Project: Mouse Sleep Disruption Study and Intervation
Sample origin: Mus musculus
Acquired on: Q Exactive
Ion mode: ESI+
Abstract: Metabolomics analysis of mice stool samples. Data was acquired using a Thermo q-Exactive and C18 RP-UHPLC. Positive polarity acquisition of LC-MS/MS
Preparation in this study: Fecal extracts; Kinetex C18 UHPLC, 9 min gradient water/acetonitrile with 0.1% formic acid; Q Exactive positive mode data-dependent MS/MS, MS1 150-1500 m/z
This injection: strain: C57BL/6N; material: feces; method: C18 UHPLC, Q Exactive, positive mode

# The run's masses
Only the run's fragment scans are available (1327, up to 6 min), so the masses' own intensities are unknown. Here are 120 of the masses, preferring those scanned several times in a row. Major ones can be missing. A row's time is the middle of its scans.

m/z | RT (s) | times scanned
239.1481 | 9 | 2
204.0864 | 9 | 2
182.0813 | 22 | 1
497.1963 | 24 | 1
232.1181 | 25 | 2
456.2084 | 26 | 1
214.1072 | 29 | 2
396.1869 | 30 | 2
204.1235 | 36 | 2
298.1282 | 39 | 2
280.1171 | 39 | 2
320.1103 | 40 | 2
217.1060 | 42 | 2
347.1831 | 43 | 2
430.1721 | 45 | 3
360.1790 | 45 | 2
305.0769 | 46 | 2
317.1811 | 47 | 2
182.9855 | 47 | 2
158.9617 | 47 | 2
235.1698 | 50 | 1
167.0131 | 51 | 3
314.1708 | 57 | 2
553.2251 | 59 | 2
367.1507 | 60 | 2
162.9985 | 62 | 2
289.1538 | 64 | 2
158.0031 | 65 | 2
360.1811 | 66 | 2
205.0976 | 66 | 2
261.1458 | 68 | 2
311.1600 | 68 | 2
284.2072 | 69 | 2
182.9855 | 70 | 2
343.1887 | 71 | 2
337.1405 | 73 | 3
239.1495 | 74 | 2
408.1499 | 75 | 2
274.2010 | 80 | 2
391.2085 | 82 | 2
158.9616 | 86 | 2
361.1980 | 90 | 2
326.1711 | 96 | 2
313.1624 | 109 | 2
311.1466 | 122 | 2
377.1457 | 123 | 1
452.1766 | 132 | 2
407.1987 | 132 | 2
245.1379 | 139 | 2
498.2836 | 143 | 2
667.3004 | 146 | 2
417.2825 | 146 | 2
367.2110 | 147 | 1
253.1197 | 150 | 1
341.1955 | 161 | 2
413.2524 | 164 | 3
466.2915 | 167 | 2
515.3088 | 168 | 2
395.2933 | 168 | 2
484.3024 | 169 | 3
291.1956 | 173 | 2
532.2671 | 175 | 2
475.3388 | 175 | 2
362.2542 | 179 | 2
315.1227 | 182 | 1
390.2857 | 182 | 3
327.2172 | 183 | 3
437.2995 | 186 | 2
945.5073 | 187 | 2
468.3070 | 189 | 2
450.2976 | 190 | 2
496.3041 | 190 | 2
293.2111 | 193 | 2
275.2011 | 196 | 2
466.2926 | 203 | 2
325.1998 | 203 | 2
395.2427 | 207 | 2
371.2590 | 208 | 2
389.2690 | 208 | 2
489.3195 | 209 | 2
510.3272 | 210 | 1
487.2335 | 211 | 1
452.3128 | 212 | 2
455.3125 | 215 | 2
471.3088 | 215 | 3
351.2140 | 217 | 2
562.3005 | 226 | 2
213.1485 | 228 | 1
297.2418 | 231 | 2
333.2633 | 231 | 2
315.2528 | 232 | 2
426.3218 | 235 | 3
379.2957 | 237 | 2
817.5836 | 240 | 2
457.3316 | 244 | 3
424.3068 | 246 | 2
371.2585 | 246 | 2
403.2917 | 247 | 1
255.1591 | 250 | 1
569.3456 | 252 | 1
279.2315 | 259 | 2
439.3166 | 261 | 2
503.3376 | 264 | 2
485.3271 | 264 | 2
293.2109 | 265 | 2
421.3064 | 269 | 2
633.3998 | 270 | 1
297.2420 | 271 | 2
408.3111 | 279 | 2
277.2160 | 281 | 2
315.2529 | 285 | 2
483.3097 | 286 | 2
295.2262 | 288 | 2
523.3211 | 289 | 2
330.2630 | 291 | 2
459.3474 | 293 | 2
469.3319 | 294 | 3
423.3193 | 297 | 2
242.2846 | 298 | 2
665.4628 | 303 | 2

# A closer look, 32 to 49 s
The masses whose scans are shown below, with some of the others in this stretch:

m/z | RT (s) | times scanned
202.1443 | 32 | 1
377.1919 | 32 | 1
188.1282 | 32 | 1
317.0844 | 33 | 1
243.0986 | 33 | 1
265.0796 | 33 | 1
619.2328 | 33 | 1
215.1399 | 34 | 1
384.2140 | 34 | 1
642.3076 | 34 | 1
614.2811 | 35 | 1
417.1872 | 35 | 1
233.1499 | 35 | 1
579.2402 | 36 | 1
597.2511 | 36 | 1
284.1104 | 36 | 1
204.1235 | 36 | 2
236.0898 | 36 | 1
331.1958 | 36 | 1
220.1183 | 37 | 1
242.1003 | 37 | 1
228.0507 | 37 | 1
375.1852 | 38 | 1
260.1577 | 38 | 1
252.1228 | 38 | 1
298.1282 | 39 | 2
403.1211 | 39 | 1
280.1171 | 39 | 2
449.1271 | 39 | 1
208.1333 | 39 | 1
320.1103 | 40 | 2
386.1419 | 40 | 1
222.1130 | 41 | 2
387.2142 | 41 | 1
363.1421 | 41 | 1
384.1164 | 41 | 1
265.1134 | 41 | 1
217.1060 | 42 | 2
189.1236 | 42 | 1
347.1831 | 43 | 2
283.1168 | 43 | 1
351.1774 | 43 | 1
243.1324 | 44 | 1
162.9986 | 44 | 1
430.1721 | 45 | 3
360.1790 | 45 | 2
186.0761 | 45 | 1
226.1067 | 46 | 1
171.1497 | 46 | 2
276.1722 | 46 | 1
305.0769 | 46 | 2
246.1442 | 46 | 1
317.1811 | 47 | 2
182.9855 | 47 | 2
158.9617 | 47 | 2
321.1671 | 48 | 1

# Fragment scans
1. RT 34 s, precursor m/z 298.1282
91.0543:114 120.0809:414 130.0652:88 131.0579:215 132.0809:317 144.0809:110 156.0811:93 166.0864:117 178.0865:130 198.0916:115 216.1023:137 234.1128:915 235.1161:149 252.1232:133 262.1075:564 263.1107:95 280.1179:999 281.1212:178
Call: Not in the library, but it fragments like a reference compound (O=CC(NC(Cc1ccccc1)C(=O)O)C(O)C(O)C(O)CO) offset by -30.0106 = -CH2O. Formula C14H19NO6, [M+H]+. The scaffold is a hypothesis.
Assigned peaks: 91.0543 C7H7+ | 120.0809 C8H10N+ | 130.0652 C9H8N+ | 132.0809 C9H10N+ | 144.0809 C10H10N+ | 156.0811 C11H10N+ | 166.0864 C9H12NO2+ | 178.0865 C10H12NO2+ | 198.0916 C13H12NO+ | 216.1023 C13H14NO2+ | 234.1128 C13H16NO3+ (CH2O2 + H2O lost) | 252.1232 C13H18NO4+ (CH2O2 lost) | 262.1075 C14H16NO4+ (2 H2O lost) | 280.1179 C14H18NO5+ (H2O lost)

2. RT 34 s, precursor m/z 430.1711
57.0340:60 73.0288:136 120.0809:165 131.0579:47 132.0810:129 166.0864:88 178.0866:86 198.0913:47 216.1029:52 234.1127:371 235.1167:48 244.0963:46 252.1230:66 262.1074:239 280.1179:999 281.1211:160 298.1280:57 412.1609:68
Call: Ion C19H28NO10+, likely [M+H]+ of C19H27NO10; structure open. Likely class: Carboxylic acids and derivatives.
Assigned peaks: 57.0340 C3H5O+ | 73.0288 C3H5O2+ | 120.0809 C8H10N+ | 132.0810 C9H10N+ | 166.0864 C9H12NO2+ | 178.0866 C10H12NO2+ | 198.0913 C13H12NO+ | 216.1029 C13H14NO2+ | 234.1127 C13H16NO3+ | 252.1230 C13H18NO4+ | 262.1074 C14H16NO4+ | 280.1179 C14H18NO5+ | 298.1280 C14H20NO6+ | 412.1609 C19H26NO9+ (H2O lost)

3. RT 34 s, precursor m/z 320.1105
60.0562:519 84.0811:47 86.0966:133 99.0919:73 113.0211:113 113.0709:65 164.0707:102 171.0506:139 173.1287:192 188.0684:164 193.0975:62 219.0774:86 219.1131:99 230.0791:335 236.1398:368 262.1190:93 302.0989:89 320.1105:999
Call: Appears at about the same time as scan 1, and the two masses fit one molecule, C14H19NO6, as [M+H]+ there and [M+Na]+ here. The ion is then C14H19NNaO6+.
Assigned peaks: 84.0811 C5H10N+ | 86.0966 C5H12N+ | 113.0211 C3H6NaO3+ | 164.0707 C9H10NO2+ | 188.0684 C9H11NNaO2+ | 230.0791 C11H13NNaO3+ (C3H6O3 lost) | 262.1190 C13H19NaO4+• | 302.0989 C14H17NNaO5+ (H2O lost) | 320.1105 C14H19NNaO6+ (precursor)

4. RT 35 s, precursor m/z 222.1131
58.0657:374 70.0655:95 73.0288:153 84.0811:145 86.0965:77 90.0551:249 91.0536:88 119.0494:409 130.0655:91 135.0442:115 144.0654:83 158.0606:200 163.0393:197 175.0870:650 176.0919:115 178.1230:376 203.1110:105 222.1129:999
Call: Ion formula probably C12H16NO3+.
Assigned peaks: 58.0657 C3H8N+ | 70.0655 C4H8N+ | 73.0288 C3H5O2+ | 84.0811 C5H10N+ | 86.0965 C5H12N+ | 90.0551 C3H8NO2+ | 91.0536 C7H7+ | 119.0494 C8H7O+ | 130.0655 C9H8N+ (C3H8O3 lost) | 135.0442 C8H7O2+ (C4H9NO lost) | 144.0654 C6H10NO3+ (C6H6 lost) | 158.0606 C10H8NO+ | 163.0393 C9H7O3+ (C3H9N lost) | 178.1230 C11H16NO+ (CO2 lost) | 222.1129 C12H16NO3+ (precursor)

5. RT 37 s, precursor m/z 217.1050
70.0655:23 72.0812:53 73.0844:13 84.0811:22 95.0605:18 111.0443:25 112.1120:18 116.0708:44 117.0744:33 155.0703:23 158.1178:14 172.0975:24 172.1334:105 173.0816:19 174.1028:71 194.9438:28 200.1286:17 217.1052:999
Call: Low-mass fragments fit 112.1120 C7H14N+, 95.0605 C5H7N2+, 84.0811 C5H10N+, 72.0812 C4H10N+, 70.0655 C4H8N+. Possible markers: 84.0811 (lysine or pipecolate immonium), 70.0655 (proline immonium).

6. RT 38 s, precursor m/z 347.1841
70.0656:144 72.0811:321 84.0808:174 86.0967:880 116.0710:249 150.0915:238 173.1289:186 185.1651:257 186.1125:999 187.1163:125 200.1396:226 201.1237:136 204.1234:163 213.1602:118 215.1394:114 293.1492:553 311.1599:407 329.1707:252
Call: Ion C15H27N2O7+, likely [M+H]+ of C15H26N2O7; structure open. Likely class: Carboxylic acids and derivatives.
Assigned peaks: 70.0656 C4H8N+ | 72.0811 C4H10N+ | 84.0808 C5H10N+ | 86.0967 C5H12N+ | 116.0710 C5H10NO2+ | 150.0915 C9H12NO+ | 173.1289 C8H17N2O2+ | 185.1651 C10H21N2O+ | 186.1125 C9H16NO3+ | 201.1237 C9H17N2O3+ | 204.1234 C9H18NO4+ | 213.1602 C11H21N2O2+ | 215.1394 C10H19N2O3+ | 293.1492 C15H21N2O4+ (3 H2O lost) | 311.1599 C15H23N2O5+ (2 H2O lost) | 329.1707 C15H25N2O6+ (H2O lost)

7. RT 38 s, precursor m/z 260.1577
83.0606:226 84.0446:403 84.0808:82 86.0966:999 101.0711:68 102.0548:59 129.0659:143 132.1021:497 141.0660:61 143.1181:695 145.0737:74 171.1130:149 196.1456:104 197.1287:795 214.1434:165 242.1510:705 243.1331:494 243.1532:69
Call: Low-mass fragments fit 86.0966 C5H12N+. Possible markers: 86.0966 (leucine or isoleucine immonium).

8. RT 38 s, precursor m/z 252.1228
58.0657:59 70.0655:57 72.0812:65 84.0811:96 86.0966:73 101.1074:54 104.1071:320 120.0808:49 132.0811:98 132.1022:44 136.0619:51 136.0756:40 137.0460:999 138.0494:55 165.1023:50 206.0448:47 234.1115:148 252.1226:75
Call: Precursor loses H2O to 234.1115. Low-mass fragments fit 132.0811 C9H10N+, 104.1071 C5H14NO+, 101.1074 C5H13N2+, 86.0966 C5H12N+, 84.0811 C5H10N+, 72.0812 C4H10N+, 70.0655 C4H8N+, 58.0657 C3H8N+. Possible markers: 104.1071 (choline).

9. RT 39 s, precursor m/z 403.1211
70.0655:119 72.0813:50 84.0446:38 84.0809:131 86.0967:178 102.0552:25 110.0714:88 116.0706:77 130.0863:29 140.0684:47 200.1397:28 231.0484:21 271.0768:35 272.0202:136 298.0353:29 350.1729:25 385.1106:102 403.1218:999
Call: Precursor loses H2O to 385.1106, C5H8O4 to 271.0768. Low-mass fragments fit 116.0706 C5H10NO2+, 102.0552 C4H8NO2+, 86.0967 C5H12N+, 84.0809 C5H10N+, 84.0446 C4H6NO+, 72.0813 C4H10N+, 70.0655 C4H8N+. Possible markers: 86.0967 (leucine or isoleucine immonium), 84.0809 (lysine or pipecolate immonium), 84.0446 (glutamate or glutamine fragment).

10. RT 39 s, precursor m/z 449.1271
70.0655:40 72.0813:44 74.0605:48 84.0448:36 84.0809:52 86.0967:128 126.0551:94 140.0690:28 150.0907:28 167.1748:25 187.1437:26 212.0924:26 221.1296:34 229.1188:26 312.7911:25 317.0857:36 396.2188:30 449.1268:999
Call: Precursor loses C5H8O4 to 317.0857. Low-mass fragments fit 86.0967 C5H12N+, 84.0809 C5H10N+, 84.0448 C4H6NO+, 74.0605 C3H8NO+, 72.0813 C4H10N+, 70.0655 C4H8N+. Possible markers: 86.0967 (leucine or isoleucine immonium), 84.0809 (lysine or pipecolate immonium), 84.0448 (glutamate or glutamine fragment).

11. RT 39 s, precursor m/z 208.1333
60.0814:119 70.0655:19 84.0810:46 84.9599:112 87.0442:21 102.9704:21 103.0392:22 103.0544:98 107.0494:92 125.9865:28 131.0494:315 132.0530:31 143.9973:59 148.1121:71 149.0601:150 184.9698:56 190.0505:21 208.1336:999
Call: Composition C12H18NO2+; not identified further.
Assigned peaks: 60.0814 C3H10N+ | 70.0655 C4H8N+ | 84.0810 C5H10N+ | 87.0442 C4H7O2+ | 103.0544 C8H7+ | 107.0494 C7H7O+ | 131.0494 C9H7O+ | 148.1121 C10H14N+ (C2H4O2 lost) | 149.0601 C9H9O2+ (C3H9N lost) | 208.1336 C12H18NO2+ (precursor)

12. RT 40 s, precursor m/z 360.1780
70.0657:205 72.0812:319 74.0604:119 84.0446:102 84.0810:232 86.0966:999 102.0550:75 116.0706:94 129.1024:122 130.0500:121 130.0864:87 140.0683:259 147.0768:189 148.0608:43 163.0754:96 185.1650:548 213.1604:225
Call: Ion formula probably C20H26NO5+. A better scan would help confirm this.
Assigned peaks: 163.0754 C10H11O2+

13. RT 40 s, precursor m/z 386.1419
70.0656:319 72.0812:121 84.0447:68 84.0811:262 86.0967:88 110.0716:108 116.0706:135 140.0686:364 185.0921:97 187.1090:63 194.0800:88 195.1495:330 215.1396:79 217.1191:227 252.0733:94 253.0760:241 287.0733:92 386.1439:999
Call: Ion formula probably C15H25NNaO9+. This ion alone may not settle the call.
Assigned peaks: 70.0656 C4H8N+ | 72.0812 C4H10N+ | 84.0447 C4H6NO+ | 84.0811 C5H10N+ | 86.0967 C5H12N+ | 116.0706 C5H10NO2+ | 140.0686 C5H11NNaO2+ | 187.1090 C11H16NaO+ | 215.1396 C13H20NaO+ | 217.1191 C12H18NaO2+ | 252.0733 C8H14NO8+ | 287.0733 C10H16NaO8+ (C5H9NO lost) | 386.1439 C15H25NNaO9+ (precursor)

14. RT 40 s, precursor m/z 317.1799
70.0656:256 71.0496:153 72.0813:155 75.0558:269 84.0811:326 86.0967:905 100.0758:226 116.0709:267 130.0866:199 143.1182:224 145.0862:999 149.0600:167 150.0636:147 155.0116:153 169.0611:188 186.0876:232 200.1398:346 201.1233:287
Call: Ion C13H25N4O5+, likely [M+H]+ of C13H24N4O5; structure open. A better scan would help confirm this.
Assigned peaks: 70.0656 C4H8N+ | 71.0496 C4H7O+ | 72.0813 C4H10N+ | 75.0558 C2H7N2O+ | 84.0811 C5H10N+ | 86.0967 C5H12N+ | 100.0758 C5H10NO+ | 116.0709 C5H10NO2+ | 130.0866 C6H12NO2+ | 143.1182 C7H15N2O+ | 145.0862 C7H13O3+ | 149.0600 C9H9O2+ | 169.0611 C7H9N2O3+ | 186.0876 C7H12N3O3+ | 200.1398 C9H18N3O2+ | 201.1233 C9H17N2O3+

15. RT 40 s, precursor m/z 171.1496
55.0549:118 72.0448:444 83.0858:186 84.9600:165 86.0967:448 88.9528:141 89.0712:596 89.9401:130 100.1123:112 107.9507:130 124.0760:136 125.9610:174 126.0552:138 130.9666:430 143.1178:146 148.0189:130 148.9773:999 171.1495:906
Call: Ion formula probably C9H19N2O+.

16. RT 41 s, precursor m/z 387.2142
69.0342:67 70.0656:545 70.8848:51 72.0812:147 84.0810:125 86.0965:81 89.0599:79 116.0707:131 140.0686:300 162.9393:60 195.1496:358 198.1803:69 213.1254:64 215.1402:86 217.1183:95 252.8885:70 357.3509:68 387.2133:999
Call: Low-mass fragments fit 116.0707 C5H10NO2+, 89.0599 C4H9O2+, 86.0965 C5H12N+, 84.0810 C5H10N+, 72.0812 C4H10N+, 70.0656 C4H8N+, 69.0342 C4H5O+. Possible markers: 84.0810 (lysine or pipecolate immonium), 70.0656 (proline immonium).

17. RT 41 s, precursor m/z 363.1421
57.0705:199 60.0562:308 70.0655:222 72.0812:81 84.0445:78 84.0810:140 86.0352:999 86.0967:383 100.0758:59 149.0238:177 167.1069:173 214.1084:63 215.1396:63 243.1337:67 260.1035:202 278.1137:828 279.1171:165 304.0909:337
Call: Low-mass fragments fit 86.0967 C5H12N+, 84.0810 C5H10N+, 84.0445 C4H6NO+, 72.0812 C4H10N+, 70.0655 C4H8N+, 57.0705 C4H9+. Possible markers: 86.0967 (leucine or isoleucine immonium), 70.0655 (proline immonium).

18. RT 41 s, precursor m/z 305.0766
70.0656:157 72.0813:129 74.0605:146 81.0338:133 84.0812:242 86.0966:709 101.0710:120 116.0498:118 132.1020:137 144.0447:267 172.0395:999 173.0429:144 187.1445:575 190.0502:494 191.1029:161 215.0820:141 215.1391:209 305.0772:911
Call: Ion C14H13N2O6+, likely [M+H]+ of C14H12N2O6; structure open.

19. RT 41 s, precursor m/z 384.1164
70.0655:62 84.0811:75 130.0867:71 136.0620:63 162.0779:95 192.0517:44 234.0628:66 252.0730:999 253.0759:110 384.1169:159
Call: Putatively S-N6-succinyladenosine (C14H17N5O8, [M+H]+): O=C(O)CC(Nc1ncnc2c1ncn2C1OC(CO)C(O)C1O)C(=O)O.
Assigned peaks: 136.0620 C5H6N5+ protonated adenine | 162.0779 C7H8N5+ | 252.0730 C9H10N5O4+ | 384.1169 C14H18N5O8+ (precursor)

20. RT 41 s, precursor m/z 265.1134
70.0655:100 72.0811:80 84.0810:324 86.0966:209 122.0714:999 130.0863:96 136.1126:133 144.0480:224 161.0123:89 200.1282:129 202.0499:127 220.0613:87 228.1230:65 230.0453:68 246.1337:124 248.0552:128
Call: Composition C12H17N4OS+; not identified further. Likely class: Diazines.
Assigned peaks: 70.0655 C4H8N+ | 72.0811 C4H10N+ | 84.0810 C5H10N+ | 86.0966 C5H12N+ | 122.0714 C6H8N3+ | 136.1126 C9H14N+ | 144.0480 C6H10NOS+

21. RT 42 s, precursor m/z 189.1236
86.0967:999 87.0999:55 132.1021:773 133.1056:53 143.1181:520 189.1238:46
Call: Composition C8H17N2O3+; not identified further. Likely class: Carboxylic acids and derivatives.
Assigned peaks: 86.0967 C5H12N+ | 132.1021 C6H14NO2+ (C2H3NO lost) | 143.1181 C7H15N2O+ (CH2O2 lost) | 189.1238 C8H17N2O3+ (precursor)

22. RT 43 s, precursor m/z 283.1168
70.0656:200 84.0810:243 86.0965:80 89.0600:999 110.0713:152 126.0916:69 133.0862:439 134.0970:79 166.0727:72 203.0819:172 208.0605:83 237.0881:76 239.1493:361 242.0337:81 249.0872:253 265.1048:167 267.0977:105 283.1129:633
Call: Low-mass fragments fit 134.0970 C9H12N+, 89.0600 C4H9O2+, 86.0965 C5H12N+, 84.0810 C5H10N+, 70.0656 C4H8N+. Possible markers: 89.0600 (polyethylene glycol unit), 84.0810 (lysine or pipecolate immonium), 70.0656 (proline immonium).

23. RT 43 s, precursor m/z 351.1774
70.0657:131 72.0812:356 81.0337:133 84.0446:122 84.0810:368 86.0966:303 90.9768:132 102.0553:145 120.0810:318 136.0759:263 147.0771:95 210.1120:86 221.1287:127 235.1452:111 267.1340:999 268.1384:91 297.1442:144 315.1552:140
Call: Ion C14H27N2O8+, likely [M+H]+ of C14H26N2O8; structure open.
Ranked candidates for C14H26N2O8 [M+H]+: CC(C)CC(NC(=O)CNCC(=O)C(O)C(O)C(O)CO)C(=O)O (in silico) 0.10 | CCC(C)C(NC(=O)CNCC(=O)C(O)C(O)C(O)CO)C(=O)O (in silico) 0.03 | none of these 0.87
Assigned peaks: 70.0657 C4H8N+ | 72.0812 C4H10N+ | 81.0337 C5H5O+ | 84.0446 C4H6NO+ | 84.0810 C5H10N+ | 86.0966 C5H12N+ | 102.0553 C4H8NO2+ | 120.0810 C8H10N+ | 136.0759 C8H10NO+ | 147.0771 C5H11N2O3+ | 210.1120 C11H16NO3+ | 221.1287 C12H17N2O2+ | 235.1452 C13H19N2O2+ | 267.1340 C13H19N2O4+ | 297.1442 C14H21N2O5+ (3 H2O lost) | 315.1552 C14H23N2O6+ (2 H2O lost)

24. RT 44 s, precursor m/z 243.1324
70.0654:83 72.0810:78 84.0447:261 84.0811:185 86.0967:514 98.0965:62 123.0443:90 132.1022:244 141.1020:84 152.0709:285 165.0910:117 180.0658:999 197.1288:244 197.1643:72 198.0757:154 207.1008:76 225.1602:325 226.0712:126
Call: Precursor loses C2H7N to 198.0757. Low-mass fragments fit 98.0965 C6H12N+, 86.0967 C5H12N+, 84.0811 C5H10N+, 84.0447 C4H6NO+, 72.0810 C4H10N+, 70.0654 C4H8N+. Possible markers: 86.0967 (leucine or isoleucine immonium), 84.0811 (lysine or pipecolate immonium), 84.0447 (glutamate or glutamine fragment).

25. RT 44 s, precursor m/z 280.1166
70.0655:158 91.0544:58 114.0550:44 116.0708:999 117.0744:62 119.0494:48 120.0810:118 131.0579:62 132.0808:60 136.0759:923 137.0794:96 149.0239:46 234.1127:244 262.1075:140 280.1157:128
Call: Elutes with scan 1, and the two masses fit one molecule, C14H19NO6, as [M+H]+ there and [M+H-H2O]+ here. That would make the ion C14H18NO5+.
Assigned peaks: 70.0655 C4H8N+ | 91.0544 C7H7+ | 114.0550 C5H8NO2+ | 116.0708 C5H10NO2+ | 119.0494 C8H7O+ | 120.0810 C8H10N+ | 132.0808 C9H10N+ | 136.0759 C8H10NO+ | 149.0239 C8H5O3+ | 234.1127 C13H16NO3+ (CH2O2 lost) | 262.1075 C14H16NO4+ (H2O lost) | 280.1157 C14H18NO5+ (precursor)

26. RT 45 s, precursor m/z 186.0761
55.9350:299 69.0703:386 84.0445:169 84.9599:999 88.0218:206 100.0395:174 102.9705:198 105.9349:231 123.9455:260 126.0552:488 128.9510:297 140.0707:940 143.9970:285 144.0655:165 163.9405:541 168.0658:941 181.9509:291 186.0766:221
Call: Ion C8H12NO4+, likely [M+H]+ of C8H11NO4; structure open.

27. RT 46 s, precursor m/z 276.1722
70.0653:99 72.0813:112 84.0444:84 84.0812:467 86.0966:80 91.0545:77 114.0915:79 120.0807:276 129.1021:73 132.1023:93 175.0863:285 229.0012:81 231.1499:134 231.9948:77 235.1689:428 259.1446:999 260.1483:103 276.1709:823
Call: Composition C15H22N3O2+; not identified further.
Assigned peaks: 70.0653 C4H8N+ | 72.0813 C4H10N+ | 84.0444 C4H6NO+ | 84.0812 C5H10N+ | 86.0966 C5H12N+ | 91.0545 C7H7+ | 114.0915 C6H12NO+ | 120.0807 C8H10N+ | 129.1021 C6H13N2O+ | 132.1023 C6H14NO2+ | 175.0863 C10H11N2O+ | 231.1499 C14H19N2O+ (CH3NO lost) | 235.1689 C13H21N3O+• | 259.1446 C15H19N2O2+ (NH3 lost) | 276.1709 C15H22N3O2+ (precursor)

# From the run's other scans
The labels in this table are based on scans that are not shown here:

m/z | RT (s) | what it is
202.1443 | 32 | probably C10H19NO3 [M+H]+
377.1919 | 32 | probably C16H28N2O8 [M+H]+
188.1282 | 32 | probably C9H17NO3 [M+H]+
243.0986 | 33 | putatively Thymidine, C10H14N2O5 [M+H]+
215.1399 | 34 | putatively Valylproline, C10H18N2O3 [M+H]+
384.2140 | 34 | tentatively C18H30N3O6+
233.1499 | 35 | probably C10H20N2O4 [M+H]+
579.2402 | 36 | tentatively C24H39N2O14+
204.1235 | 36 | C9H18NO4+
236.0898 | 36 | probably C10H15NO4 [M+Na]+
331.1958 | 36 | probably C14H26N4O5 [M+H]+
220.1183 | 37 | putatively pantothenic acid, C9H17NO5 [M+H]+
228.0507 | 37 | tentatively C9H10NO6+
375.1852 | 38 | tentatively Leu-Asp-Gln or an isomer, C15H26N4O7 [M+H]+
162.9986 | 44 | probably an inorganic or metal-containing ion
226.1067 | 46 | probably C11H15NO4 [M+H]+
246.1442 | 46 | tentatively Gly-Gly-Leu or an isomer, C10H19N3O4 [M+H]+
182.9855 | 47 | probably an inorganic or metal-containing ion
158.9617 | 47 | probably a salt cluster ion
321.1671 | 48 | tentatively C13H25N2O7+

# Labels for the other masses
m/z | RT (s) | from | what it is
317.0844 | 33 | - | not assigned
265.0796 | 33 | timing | probably [M+Na]+ of the molecule that gives 243.0986 (putatively Thymidine)
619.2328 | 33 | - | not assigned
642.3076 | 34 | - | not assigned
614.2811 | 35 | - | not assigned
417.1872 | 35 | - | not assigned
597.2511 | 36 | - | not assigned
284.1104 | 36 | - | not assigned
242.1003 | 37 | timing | probably [M+Na]+ of the molecule that gives 220.1183 (putatively pantothenic acid)
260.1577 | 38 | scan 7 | not assigned
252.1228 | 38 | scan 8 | not assigned
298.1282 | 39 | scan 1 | probably C14H19NO6 [M+H]+
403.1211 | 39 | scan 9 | not assigned
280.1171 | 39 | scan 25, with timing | probably [M+H-H2O]+ of the molecule that gives 298.1282 (C14H19NO6)
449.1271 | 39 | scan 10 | not assigned
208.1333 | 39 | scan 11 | C12H18NO2+
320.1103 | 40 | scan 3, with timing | probably [M+Na]+ of the molecule that gives 298.1282 (C14H19NO6)
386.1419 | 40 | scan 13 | tentatively C15H25NNaO9+
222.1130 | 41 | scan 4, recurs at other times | tentatively C12H16NO3+ (perhaps background, or a peak's tail)
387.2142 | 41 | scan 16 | not assigned
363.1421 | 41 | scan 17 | not assigned
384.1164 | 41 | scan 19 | putatively S-N6-succinyladenosine, C14H17N5O8 [M+H]+
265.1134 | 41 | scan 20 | C12H17N4OS+
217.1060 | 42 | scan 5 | not assigned
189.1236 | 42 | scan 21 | C8H17N2O3+
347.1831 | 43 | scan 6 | probably C15H26N2O7 [M+H]+
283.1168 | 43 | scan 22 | not assigned
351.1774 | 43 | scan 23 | probably C14H26N2O8 [M+H]+
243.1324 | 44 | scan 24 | not assigned
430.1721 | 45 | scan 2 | probably C19H27NO10 [M+H]+
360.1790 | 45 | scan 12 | tentatively C20H26NO5+
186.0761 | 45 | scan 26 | probably C8H11NO4 [M+H]+
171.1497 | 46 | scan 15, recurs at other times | tentatively C9H19N2O+ (perhaps background, or a peak's tail)
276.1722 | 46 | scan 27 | C15H22N3O2+
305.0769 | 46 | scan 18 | probably C14H12N2O6 [M+H]+
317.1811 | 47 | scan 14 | probably C13H24N4O5 [M+H]+

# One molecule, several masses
- At 33 s, 2 masses probably come from one molecule, putatively Thymidine (C10H14N2O5): 243.0986 [M+H]+ and 265.0796 [M+Na]+.
- At 37 s, 2 masses probably come from one molecule, putatively pantothenic acid (C9H17NO5): 220.1183 [M+H]+ and 242.1003 [M+Na]+.
- At 39 s, 3 masses probably come from one molecule, C14H19NO6: 298.1282 [M+H]+, 320.1103 [M+Na]+ and 280.1171 [M+H-H2O]+.